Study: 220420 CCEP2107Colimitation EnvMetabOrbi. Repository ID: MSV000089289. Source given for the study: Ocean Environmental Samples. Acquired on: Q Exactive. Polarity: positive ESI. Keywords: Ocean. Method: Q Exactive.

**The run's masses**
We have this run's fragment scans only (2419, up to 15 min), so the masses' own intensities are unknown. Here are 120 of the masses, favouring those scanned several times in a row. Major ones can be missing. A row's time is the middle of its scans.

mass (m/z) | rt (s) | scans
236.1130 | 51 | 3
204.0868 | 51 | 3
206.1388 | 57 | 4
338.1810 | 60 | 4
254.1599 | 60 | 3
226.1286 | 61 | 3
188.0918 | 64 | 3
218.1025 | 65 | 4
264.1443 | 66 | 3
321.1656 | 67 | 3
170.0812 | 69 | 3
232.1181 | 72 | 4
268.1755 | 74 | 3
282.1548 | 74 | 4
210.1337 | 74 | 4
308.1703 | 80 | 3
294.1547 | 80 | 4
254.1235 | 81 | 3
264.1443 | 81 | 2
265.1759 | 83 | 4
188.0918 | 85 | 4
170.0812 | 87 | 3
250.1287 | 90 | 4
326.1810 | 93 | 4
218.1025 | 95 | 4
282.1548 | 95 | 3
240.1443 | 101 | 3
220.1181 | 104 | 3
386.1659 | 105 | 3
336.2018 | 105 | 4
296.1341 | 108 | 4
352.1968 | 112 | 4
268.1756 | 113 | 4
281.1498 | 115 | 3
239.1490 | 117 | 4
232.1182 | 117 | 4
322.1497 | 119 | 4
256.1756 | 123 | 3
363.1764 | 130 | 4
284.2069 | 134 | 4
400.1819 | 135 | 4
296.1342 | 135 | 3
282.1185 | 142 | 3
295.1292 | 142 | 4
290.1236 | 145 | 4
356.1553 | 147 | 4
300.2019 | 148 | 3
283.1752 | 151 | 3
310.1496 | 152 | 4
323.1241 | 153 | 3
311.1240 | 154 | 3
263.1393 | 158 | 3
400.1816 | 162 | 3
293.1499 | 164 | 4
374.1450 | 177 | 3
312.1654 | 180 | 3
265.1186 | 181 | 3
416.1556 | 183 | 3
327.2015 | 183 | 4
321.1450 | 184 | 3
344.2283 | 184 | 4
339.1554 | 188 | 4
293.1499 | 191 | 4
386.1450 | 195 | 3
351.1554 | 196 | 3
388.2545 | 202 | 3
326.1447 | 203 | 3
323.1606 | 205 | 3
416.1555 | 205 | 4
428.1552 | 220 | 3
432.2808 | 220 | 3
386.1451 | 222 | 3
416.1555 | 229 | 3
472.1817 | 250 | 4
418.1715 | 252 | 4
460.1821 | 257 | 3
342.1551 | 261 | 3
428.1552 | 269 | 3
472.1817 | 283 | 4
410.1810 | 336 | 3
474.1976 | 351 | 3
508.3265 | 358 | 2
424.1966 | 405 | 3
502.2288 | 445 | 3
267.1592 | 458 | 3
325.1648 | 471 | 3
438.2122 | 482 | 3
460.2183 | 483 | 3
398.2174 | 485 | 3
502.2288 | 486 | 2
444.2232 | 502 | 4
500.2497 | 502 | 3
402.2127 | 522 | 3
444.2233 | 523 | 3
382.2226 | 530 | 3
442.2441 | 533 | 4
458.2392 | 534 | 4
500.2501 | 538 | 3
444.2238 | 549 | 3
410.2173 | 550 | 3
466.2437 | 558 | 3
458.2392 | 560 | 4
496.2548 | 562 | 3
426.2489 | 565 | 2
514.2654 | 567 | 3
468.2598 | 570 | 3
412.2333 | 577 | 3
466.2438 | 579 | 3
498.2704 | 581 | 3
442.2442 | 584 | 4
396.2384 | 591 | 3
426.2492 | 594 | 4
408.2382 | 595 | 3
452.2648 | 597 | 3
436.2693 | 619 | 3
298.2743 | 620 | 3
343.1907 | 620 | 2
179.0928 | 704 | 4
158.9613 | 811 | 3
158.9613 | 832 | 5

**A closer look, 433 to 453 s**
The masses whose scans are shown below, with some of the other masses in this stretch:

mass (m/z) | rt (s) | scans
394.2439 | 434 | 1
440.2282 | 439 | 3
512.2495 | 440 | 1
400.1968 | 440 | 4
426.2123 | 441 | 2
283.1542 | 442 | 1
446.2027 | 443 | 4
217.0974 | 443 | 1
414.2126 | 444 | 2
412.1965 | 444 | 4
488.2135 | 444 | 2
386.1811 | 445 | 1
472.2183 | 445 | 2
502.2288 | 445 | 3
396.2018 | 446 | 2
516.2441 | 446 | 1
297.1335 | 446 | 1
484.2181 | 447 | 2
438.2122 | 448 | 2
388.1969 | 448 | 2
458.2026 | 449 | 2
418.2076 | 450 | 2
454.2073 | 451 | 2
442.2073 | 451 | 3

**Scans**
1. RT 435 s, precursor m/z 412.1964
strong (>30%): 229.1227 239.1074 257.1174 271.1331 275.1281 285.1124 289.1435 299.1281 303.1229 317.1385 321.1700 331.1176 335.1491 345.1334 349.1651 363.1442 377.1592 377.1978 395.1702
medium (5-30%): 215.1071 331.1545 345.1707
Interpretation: Likely formula C20H26O8 ([M+NH4]+, ion C20H30NO8+).
Fragment ions: 395.1702 = C20H27O8+; 377.1592 = C20H25O7+; 363.1442 = C19H23O7+; 349.1651 = C19H25O6+; 345.1334 = C19H21O6+; 335.1491 = C18H23O6+; 331.1545 = C19H23O5+; 331.1176 = C18H19O6+; 321.1700 = C18H25O5+; 317.1385 = C18H21O5+; 303.1229 = C17H19O5+; 299.1281 = C18H19O4+; 289.1435 = C17H21O4+; 285.1124 = C17H17O4+; 275.1281 = C16H19O4+; 271.1331 = C17H19O3+; 229.1227 = C15H17O2+; 215.1071 = C14H15O2+

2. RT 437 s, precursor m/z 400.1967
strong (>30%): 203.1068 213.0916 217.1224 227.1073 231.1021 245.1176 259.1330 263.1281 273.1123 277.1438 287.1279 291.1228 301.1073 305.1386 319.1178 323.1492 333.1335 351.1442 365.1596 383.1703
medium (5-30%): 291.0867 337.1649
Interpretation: Likely formula C19H26O8 ([M+NH4]+, ion C19H30NO8+).
Fragment ions: 383.1703 = C19H27O8+; 365.1596 = C19H25O7+; 351.1442 = C18H23O7+; 337.1649 = C18H25O6+; 333.1335 = C18H21O6+; 323.1492 = C17H23O6+; 319.1178 = C17H19O6+; 305.1386 = C17H21O5+; 301.1073 = C17H17O5+; 291.1228 = C16H19O5+; 287.1279 = C17H19O4+; 277.1438 = C16H21O4+; 273.1123 = C16H17O4+; 263.1281 = C15H19O4+; 259.1330 = C16H19O3+; 217.1224 = C14H17O2+; 213.0916 = C14H13O2+; 203.1068 = C13H15O2+

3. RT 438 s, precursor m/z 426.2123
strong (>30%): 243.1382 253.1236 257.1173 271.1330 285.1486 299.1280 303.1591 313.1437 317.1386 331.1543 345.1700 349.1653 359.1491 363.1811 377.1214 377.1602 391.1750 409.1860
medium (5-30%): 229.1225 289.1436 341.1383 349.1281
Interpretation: Likely formula C21H28O8 ([M+NH4]+, ion C21H32NO8+).
Fragment ions: 409.1860 = C21H29O8+; 391.1750 = C21H27O7+; 377.1602 = C20H25O7+; 363.1811 = C20H27O6+; 359.1491 = C20H23O6+; 349.1653 = C19H25O6+; 349.1281 = C18H21O7+; 345.1700 = C20H25O5+; 341.1383 = C20H21O5+; 331.1543 = C19H23O5+; 317.1386 = C18H21O5+; 313.1437 = C19H21O4+; 303.1591 = C18H23O4+; 299.1280 = C18H19O4+; 289.1436 = C17H21O4+; 285.1486 = C18H21O3+; 243.1382 = C16H19O2+; 229.1225 = C15H17O2+

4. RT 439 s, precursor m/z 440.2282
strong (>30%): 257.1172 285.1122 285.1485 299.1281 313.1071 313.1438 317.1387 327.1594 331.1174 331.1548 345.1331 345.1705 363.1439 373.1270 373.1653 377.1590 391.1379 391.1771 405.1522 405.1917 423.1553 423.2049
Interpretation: Likely formula C22H30O8 ([M+NH4]+, ion C22H34NO8+).
Fragment ions: 405.1917 = C22H29O7+; 377.1590 = C20H25O7+; 373.1653 = C21H25O6+; 363.1439 = C19H23O7+; 345.1705 = C20H25O5+; 345.1331 = C19H21O6+; 331.1548 = C19H23O5+; 327.1594 = C20H23O4+; 313.1438 = C19H21O4+

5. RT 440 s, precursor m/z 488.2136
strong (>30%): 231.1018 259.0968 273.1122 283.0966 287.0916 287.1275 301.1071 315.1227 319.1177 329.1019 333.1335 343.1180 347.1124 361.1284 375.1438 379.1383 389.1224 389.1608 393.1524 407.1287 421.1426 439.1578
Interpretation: Likely formula C22H30O11 ([M+NH4]+, ion C22H34NO11+).
Fragment ions: 389.1608 = C21H25O7+; 389.1224 = C20H21O8+; 379.1383 = C19H23O8+; 375.1438 = C20H23O7+; 361.1284 = C19H21O7+; 343.1180 = C19H19O6+; 259.0968 = C15H15O4+; 231.1018 = C14H15O3+

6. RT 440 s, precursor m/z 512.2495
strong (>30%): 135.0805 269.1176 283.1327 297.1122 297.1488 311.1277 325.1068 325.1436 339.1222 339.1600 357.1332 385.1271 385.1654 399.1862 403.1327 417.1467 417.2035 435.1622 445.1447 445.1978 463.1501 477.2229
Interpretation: Ion formula C25H38NO10+; adduct and structure open. A better scan would help confirm this. Much of the strong signal is not assigned to this ion.

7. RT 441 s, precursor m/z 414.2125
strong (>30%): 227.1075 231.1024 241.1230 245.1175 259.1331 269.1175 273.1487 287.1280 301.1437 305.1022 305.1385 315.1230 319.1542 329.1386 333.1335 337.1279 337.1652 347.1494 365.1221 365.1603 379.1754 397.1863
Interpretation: Likely formula C20H28O8 ([M+NH4]+, ion C20H32NO8+).
Fragment ions: 397.1863 = C20H29O8+; 379.1754 = C20H27O7+; 365.1603 = C19H25O7+; 347.1494 = C19H23O6+; 337.1652 = C18H25O6+; 337.1279 = C17H21O7+; 333.1335 = C18H21O6+; 329.1386 = C19H21O5+; 319.1542 = C18H23O5+; 315.1230 = C18H19O5+; 305.1385 = C17H21O5+; 301.1437 = C18H21O4+; 287.1280 = C17H19O4+; 273.1487 = C17H21O3+; 269.1175 = C17H17O3+; 227.1075 = C15H15O2+

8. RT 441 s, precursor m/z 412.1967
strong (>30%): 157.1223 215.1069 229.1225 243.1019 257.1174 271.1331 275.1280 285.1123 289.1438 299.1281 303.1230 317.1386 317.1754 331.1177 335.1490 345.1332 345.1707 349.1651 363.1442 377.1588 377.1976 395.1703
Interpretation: Likely formula C20H26O8 ([M+NH4]+, ion C20H30NO8+).
Fragment ions: 395.1703 = C20H27O8+; 363.1442 = C19H23O7+; 349.1651 = C19H25O6+; 345.1332 = C19H21O6+; 335.1490 = C18H23O6+; 331.1177 = C18H19O6+; 317.1754 = C19H25O4+; 317.1386 = C18H21O5+; 303.1230 = C17H19O5+; 299.1281 = C18H19O4+; 289.1438 = C17H21O4+; 285.1123 = C17H17O4+; 275.1280 = C16H19O4+; 271.1331 = C17H19O3+; 229.1225 = C15H17O2+; 215.1069 = C14H15O2+; 157.1223 = C9H17O2+

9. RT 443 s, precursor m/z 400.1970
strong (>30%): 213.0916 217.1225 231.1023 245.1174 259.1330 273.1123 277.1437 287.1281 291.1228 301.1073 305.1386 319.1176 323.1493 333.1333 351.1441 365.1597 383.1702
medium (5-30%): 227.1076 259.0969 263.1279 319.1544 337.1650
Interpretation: Likely formula C19H26O8 ([M+NH4]+, ion C19H30NO8+).
Fragment ions: 383.1702 = C19H27O8+; 365.1597 = C19H25O7+; 351.1441 = C18H23O7+; 337.1650 = C18H25O6+; 333.1333 = C18H21O6+; 323.1493 = C17H23O6+; 319.1544 = C18H23O5+; 319.1176 = C17H19O6+; 305.1386 = C17H21O5+; 301.1073 = C17H17O5+; 291.1228 = C16H19O5+; 287.1281 = C17H19O4+; 277.1437 = C16H21O4+; 273.1123 = C16H17O4+; 263.1279 = C15H19O4+; 259.1330 = C16H19O3+; 217.1225 = C14H17O2+; 213.0916 = C14H13O2+

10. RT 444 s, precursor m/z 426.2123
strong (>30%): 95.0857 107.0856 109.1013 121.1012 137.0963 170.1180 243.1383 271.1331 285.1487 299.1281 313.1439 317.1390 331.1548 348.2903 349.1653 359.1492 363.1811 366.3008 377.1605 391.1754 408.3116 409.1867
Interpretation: Ion formula C21H32NO8+; adduct and structure open.
Fragment ions: 409.1867 = C21H29O8+; 391.1754 = C21H27O7+; 377.1605 = C20H25O7+; 363.1811 = C20H27O6+; 359.1492 = C20H23O6+; 349.1653 = C19H25O6+; 331.1548 = C19H23O5+; 317.1390 = C18H21O5+; 313.1439 = C19H21O4+; 299.1281 = C18H19O4+; 285.1487 = C18H21O3+; 243.1383 = C16H19O2+; 170.1180 = C9H16NO2+; 137.0963 = C9H13O+; 121.1012 = C9H13+; 109.1013 = C8H13+; 107.0856 = C8H11+; 95.0857 = C7H11+

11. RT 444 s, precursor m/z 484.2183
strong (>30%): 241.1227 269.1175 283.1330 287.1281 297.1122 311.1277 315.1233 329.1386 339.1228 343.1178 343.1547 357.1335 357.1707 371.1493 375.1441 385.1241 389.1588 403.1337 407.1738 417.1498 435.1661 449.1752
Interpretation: Ion formula C23H34NO10+; adduct and structure open.
Fragment ions: 435.1661 = C22H27O9+; 389.1588 = C21H25O7+; 375.1441 = C20H23O7+; 371.1493 = C21H23O6+; 357.1707 = C21H25O5+; 357.1335 = C20H21O6+; 343.1547 = C20H23O5+; 339.1228 = C20H19O5+; 287.1281 = C17H19O4+; 241.1227 = C16H17O2+

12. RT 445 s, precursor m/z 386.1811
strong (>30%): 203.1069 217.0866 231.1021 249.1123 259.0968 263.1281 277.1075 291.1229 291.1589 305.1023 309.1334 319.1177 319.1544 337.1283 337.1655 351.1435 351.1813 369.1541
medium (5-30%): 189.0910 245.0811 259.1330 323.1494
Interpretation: Likely formula C18H24O8 ([M+NH4]+, ion C18H28NO8+).
Fragment ions: 369.1541 = C18H25O8+; 351.1435 = C18H23O7+; 337.1283 = C17H21O7+; 323.1494 = C17H23O6+; 319.1177 = C17H19O6+; 309.1334 = C16H21O6+; 305.1023 = C16H17O6+; 291.1589 = C17H23O4+; 291.1229 = C16H19O5+; 277.1075 = C15H17O5+; 263.1281 = C15H19O4+; 259.1330 = C16H19O3+; 259.0968 = C15H15O4+; 249.1123 = C14H17O4+; 203.1069 = C13H15O2+; 189.0910 = C12H13O2+

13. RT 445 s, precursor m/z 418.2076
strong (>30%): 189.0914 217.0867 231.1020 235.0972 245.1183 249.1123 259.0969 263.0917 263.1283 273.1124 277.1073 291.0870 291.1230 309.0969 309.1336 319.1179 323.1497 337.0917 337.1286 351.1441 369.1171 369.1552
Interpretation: Likely formula C19H28O9 ([M+NH4]+, ion C19H32NO9+).
Fragment ions: 369.1552 = C18H25O8+; 351.1441 = C18H23O7+; 337.1286 = C17H21O7+; 323.1497 = C17H23O6+; 319.1179 = C17H19O6+; 309.1336 = C16H21O6+; 291.1230 = C16H19O5+; 273.1124 = C16H17O4+; 217.0867 = C13H13O3+; 189.0914 = C12H13O2+

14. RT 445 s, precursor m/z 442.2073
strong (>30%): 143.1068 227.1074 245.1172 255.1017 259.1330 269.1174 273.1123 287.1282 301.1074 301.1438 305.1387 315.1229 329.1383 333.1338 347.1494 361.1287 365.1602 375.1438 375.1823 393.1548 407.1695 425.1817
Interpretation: Likely formula C21H28O9 ([M+NH4]+, ion C21H32NO9+).
Fragment ions: 425.1817 = C21H29O9+; 407.1695 = C21H27O8+; 393.1548 = C20H25O8+; 375.1438 = C20H23O7+; 365.1602 = C19H25O7+; 361.1287 = C19H21O7+; 347.1494 = C19H23O6+; 333.1338 = C18H21O6+; 329.1383 = C19H21O5+; 315.1229 = C18H19O5+; 305.1387 = C17H21O5+; 301.1438 = C18H21O4+; 259.1330 = C16H19O3+; 245.1172 = C15H17O3+; 227.1074 = C15H15O2+; 143.1068 = C8H15O2+

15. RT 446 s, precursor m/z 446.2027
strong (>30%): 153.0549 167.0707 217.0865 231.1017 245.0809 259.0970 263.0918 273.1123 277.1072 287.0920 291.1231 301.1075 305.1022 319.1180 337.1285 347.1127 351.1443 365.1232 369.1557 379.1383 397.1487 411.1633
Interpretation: Likely formula C20H28O10 ([M+NH4]+, ion C20H32NO10+).
Fragment ions: 397.1487 = C19H25O9+; 379.1383 = C19H23O8+; 369.1557 = C18H25O8+; 365.1232 = C18H21O8+; 351.1443 = C18H23O7+; 347.1127 = C18H19O7+; 337.1285 = C17H21O7+; 319.1180 = C17H19O6+; 301.1075 = C17H17O5+; 245.0809 = C14H13O4+; 231.1017 = C14H15O3+; 217.0865 = C13H13O3+; 167.0707 = C9H11O3+; 153.0549 = C8H9O3+

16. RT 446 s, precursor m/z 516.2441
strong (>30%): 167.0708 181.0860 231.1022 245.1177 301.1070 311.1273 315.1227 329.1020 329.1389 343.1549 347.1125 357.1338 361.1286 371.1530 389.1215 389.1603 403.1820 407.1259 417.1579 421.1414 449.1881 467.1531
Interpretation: Best ion formula, uncertain: C24H38NO11+. This ion alone may not settle the call.

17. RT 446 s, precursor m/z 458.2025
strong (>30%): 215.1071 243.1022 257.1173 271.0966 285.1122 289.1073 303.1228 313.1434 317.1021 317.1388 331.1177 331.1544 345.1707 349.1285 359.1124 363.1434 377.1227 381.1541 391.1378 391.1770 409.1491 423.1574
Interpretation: Likely formula C21H28O10 ([M+NH4]+, ion C21H32NO10+).
Fragment ions: 409.1491 = C20H25O9+; 381.1541 = C19H25O8+; 377.1227 = C19H21O8+; 363.1434 = C19H23O7+; 359.1124 = C19H19O7+; 349.1285 = C18H21O7+; 345.1707 = C20H25O5+; 331.1544 = C19H23O5+; 331.1177 = C18H19O6+; 317.1388 = C18H21O5+; 313.1434 = C19H21O4+; 243.1022 = C15H15O3+; 215.1071 = C14H15O2+

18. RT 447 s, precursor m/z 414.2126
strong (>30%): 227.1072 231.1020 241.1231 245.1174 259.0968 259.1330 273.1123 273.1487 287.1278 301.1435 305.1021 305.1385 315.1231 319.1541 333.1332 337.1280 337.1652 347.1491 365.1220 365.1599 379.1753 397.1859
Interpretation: Likely formula C20H28O8 ([M+NH4]+, ion C20H32NO8+).
Fragment ions: 397.1859 = C20H29O8+; 379.1753 = C20H27O7+; 365.1599 = C19H25O7+; 347.1491 = C19H23O6+; 337.1652 = C18H25O6+; 337.1280 = C17H21O7+; 333.1332 = C18H21O6+; 319.1541 = C18H23O5+; 315.1231 = C18H19O5+; 305.1385 = C17H21O5+; 301.1435 = C18H21O4+; 287.1278 = C17H19O4+; 273.1487 = C17H21O3+; 227.1072 = C15H15O2+

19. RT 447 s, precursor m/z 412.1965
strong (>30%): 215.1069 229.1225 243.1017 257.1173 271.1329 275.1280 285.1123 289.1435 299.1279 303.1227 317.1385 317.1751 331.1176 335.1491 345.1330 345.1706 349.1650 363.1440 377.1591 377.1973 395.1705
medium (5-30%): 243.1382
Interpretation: Likely formula C20H26O8 ([M+NH4]+, ion C20H30NO8+).
Fragment ions: 395.1705 = C20H27O8+; 377.1591 = C20H25O7+; 363.1440 = C19H23O7+; 349.1650 = C19H25O6+; 345.1330 = C19H21O6+; 335.1491 = C18H23O6+; 331.1176 = C18H19O6+; 317.1751 = C19H25O4+; 317.1385 = C18H21O5+; 303.1227 = C17H19O5+; 299.1279 = C18H19O4+; 289.1435 = C17H21O4+; 285.1123 = C17H17O4+; 275.1280 = C16H19O4+; 271.1329 = C17H19O3+; 243.1382 = C16H19O2+; 229.1225 = C15H17O2+; 215.1069 = C14H15O2+

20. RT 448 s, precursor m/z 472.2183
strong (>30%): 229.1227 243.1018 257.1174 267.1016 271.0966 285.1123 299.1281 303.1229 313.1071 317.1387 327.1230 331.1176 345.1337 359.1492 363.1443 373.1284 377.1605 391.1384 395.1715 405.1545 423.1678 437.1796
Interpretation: Likely formula C22H30O10 ([M+NH4]+, ion C22H34NO10+).
Fragment ions: 405.1545 = C21H25O8+; 395.1715 = C20H27O8+; 391.1384 = C20H23O8+; 377.1605 = C20H25O7+; 373.1284 = C20H21O7+; 363.1443 = C19H23O7+; 359.1492 = C20H23O6+; 345.1337 = C19H21O6+; 327.1230 = C19H19O5+; 257.1174 = C16H17O3+; 243.1018 = C15H15O3+; 229.1227 = C15H17O2+

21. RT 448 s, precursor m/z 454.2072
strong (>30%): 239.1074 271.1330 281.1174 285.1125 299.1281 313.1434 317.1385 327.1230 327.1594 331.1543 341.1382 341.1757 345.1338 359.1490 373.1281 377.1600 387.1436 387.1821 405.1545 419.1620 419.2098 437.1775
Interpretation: Likely formula C22H28O9 ([M+NH4]+, ion C22H32NO9+).
Fragment ions: 405.1545 = C21H25O8+; 387.1436 = C21H23O7+; 377.1600 = C20H25O7+; 373.1281 = C20H21O7+; 359.1490 = C20H23O6+; 345.1338 = C19H21O6+; 341.1757 = C21H25O4+; 341.1382 = C20H21O5+; 331.1543 = C19H23O5+; 327.1594 = C20H23O4+; 327.1230 = C19H19O5+; 317.1385 = C18H21O5+; 313.1434 = C19H21O4+; 271.1330 = C17H19O3+; 239.1074 = C16H15O2+

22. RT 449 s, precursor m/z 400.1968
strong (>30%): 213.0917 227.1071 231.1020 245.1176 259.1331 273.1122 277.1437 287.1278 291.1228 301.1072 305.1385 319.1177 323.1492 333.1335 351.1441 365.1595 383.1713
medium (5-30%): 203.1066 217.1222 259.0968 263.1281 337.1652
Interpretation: Likely formula C19H26O8 ([M+NH4]+, ion C19H30NO8+).
Fragment ions: 383.1713 = C19H27O8+; 365.1595 = C19H25O7+; 351.1441 = C18H23O7+; 337.1652 = C18H25O6+; 333.1335 = C18H21O6+; 323.1492 = C17H23O6+; 319.1177 = C17H19O6+; 305.1385 = C17H21O5+; 301.1072 = C17H17O5+; 291.1228 = C16H19O5+; 287.1278 = C17H19O4+; 277.1437 = C16H21O4+; 273.1122 = C16H17O4+; 263.1281 = C15H19O4+; 259.1331 = C16H19O3+; 217.1222 = C14H17O2+; 213.0917 = C14H13O2+; 203.1066 = C13H15O2+

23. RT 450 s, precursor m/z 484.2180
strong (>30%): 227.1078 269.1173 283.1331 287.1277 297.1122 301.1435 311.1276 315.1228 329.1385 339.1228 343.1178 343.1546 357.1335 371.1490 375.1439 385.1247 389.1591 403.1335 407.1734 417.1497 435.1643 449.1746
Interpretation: Ion formula C23H34NO10+; adduct and structure open.
Fragment ions: 435.1643 = C22H27O9+; 389.1591 = C21H25O7+; 375.1439 = C20H23O7+; 371.1490 = C21H23O6+; 357.1335 = C20H21O6+; 343.1546 = C20H23O5+; 339.1228 = C20H19O5+; 301.1435 = C18H21O4+; 287.1277 = C17H19O4+; 227.1078 = C15H15O2+

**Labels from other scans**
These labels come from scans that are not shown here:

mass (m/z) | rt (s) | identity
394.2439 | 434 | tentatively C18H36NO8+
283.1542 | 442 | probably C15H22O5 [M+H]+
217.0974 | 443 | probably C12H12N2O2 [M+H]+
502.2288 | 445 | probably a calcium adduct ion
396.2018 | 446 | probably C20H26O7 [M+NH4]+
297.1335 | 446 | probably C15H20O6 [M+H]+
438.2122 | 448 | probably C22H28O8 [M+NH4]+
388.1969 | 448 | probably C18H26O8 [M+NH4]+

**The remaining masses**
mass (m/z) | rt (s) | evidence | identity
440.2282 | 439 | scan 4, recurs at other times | probably C22H30O8 [M+NH4]+ (perhaps background, or a peak's tail)
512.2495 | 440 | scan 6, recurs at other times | probably C25H38NO10+ (the spectrum may be mixed) (perhaps background, or a peak's tail)
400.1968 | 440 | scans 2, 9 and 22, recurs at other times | probably C19H26O8 [M+NH4]+ (perhaps background, or a peak's tail)
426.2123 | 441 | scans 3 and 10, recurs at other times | probably C21H28O8 [M+NH4]+ (perhaps background, or a peak's tail)
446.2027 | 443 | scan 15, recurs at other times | probably C20H28O10 [M+NH4]+ (perhaps background, or a peak's tail)
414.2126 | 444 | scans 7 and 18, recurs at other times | probably C20H28O8 [M+NH4]+ (perhaps background, or a peak's tail)
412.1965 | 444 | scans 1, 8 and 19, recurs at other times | probably C20H26O8 [M+NH4]+ (perhaps background, or a peak's tail)
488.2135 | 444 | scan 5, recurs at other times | probably C22H30O11 [M+NH4]+ (perhaps background, or a peak's tail)
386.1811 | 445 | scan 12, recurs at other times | probably C18H24O8 [M+NH4]+ (perhaps background, or a peak's tail)
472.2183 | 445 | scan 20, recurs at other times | probably C22H30O10 [M+NH4]+ (perhaps background, or a peak's tail)
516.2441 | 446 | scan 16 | tentatively C24H38NO11+
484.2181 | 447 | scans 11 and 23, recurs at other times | C23H34NO10+ (perhaps background, or a peak's tail)
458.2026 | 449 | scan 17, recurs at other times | probably C21H28O10 [M+NH4]+ (perhaps background, or a peak's tail)
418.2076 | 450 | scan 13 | probably C19H28O9 [M+NH4]+
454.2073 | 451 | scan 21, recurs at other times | probably C22H28O9 [M+NH4]+ (perhaps background, or a peak's tail)
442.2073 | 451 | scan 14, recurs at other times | probably C21H28O9 [M+NH4]+ (perhaps background, or a peak's tail)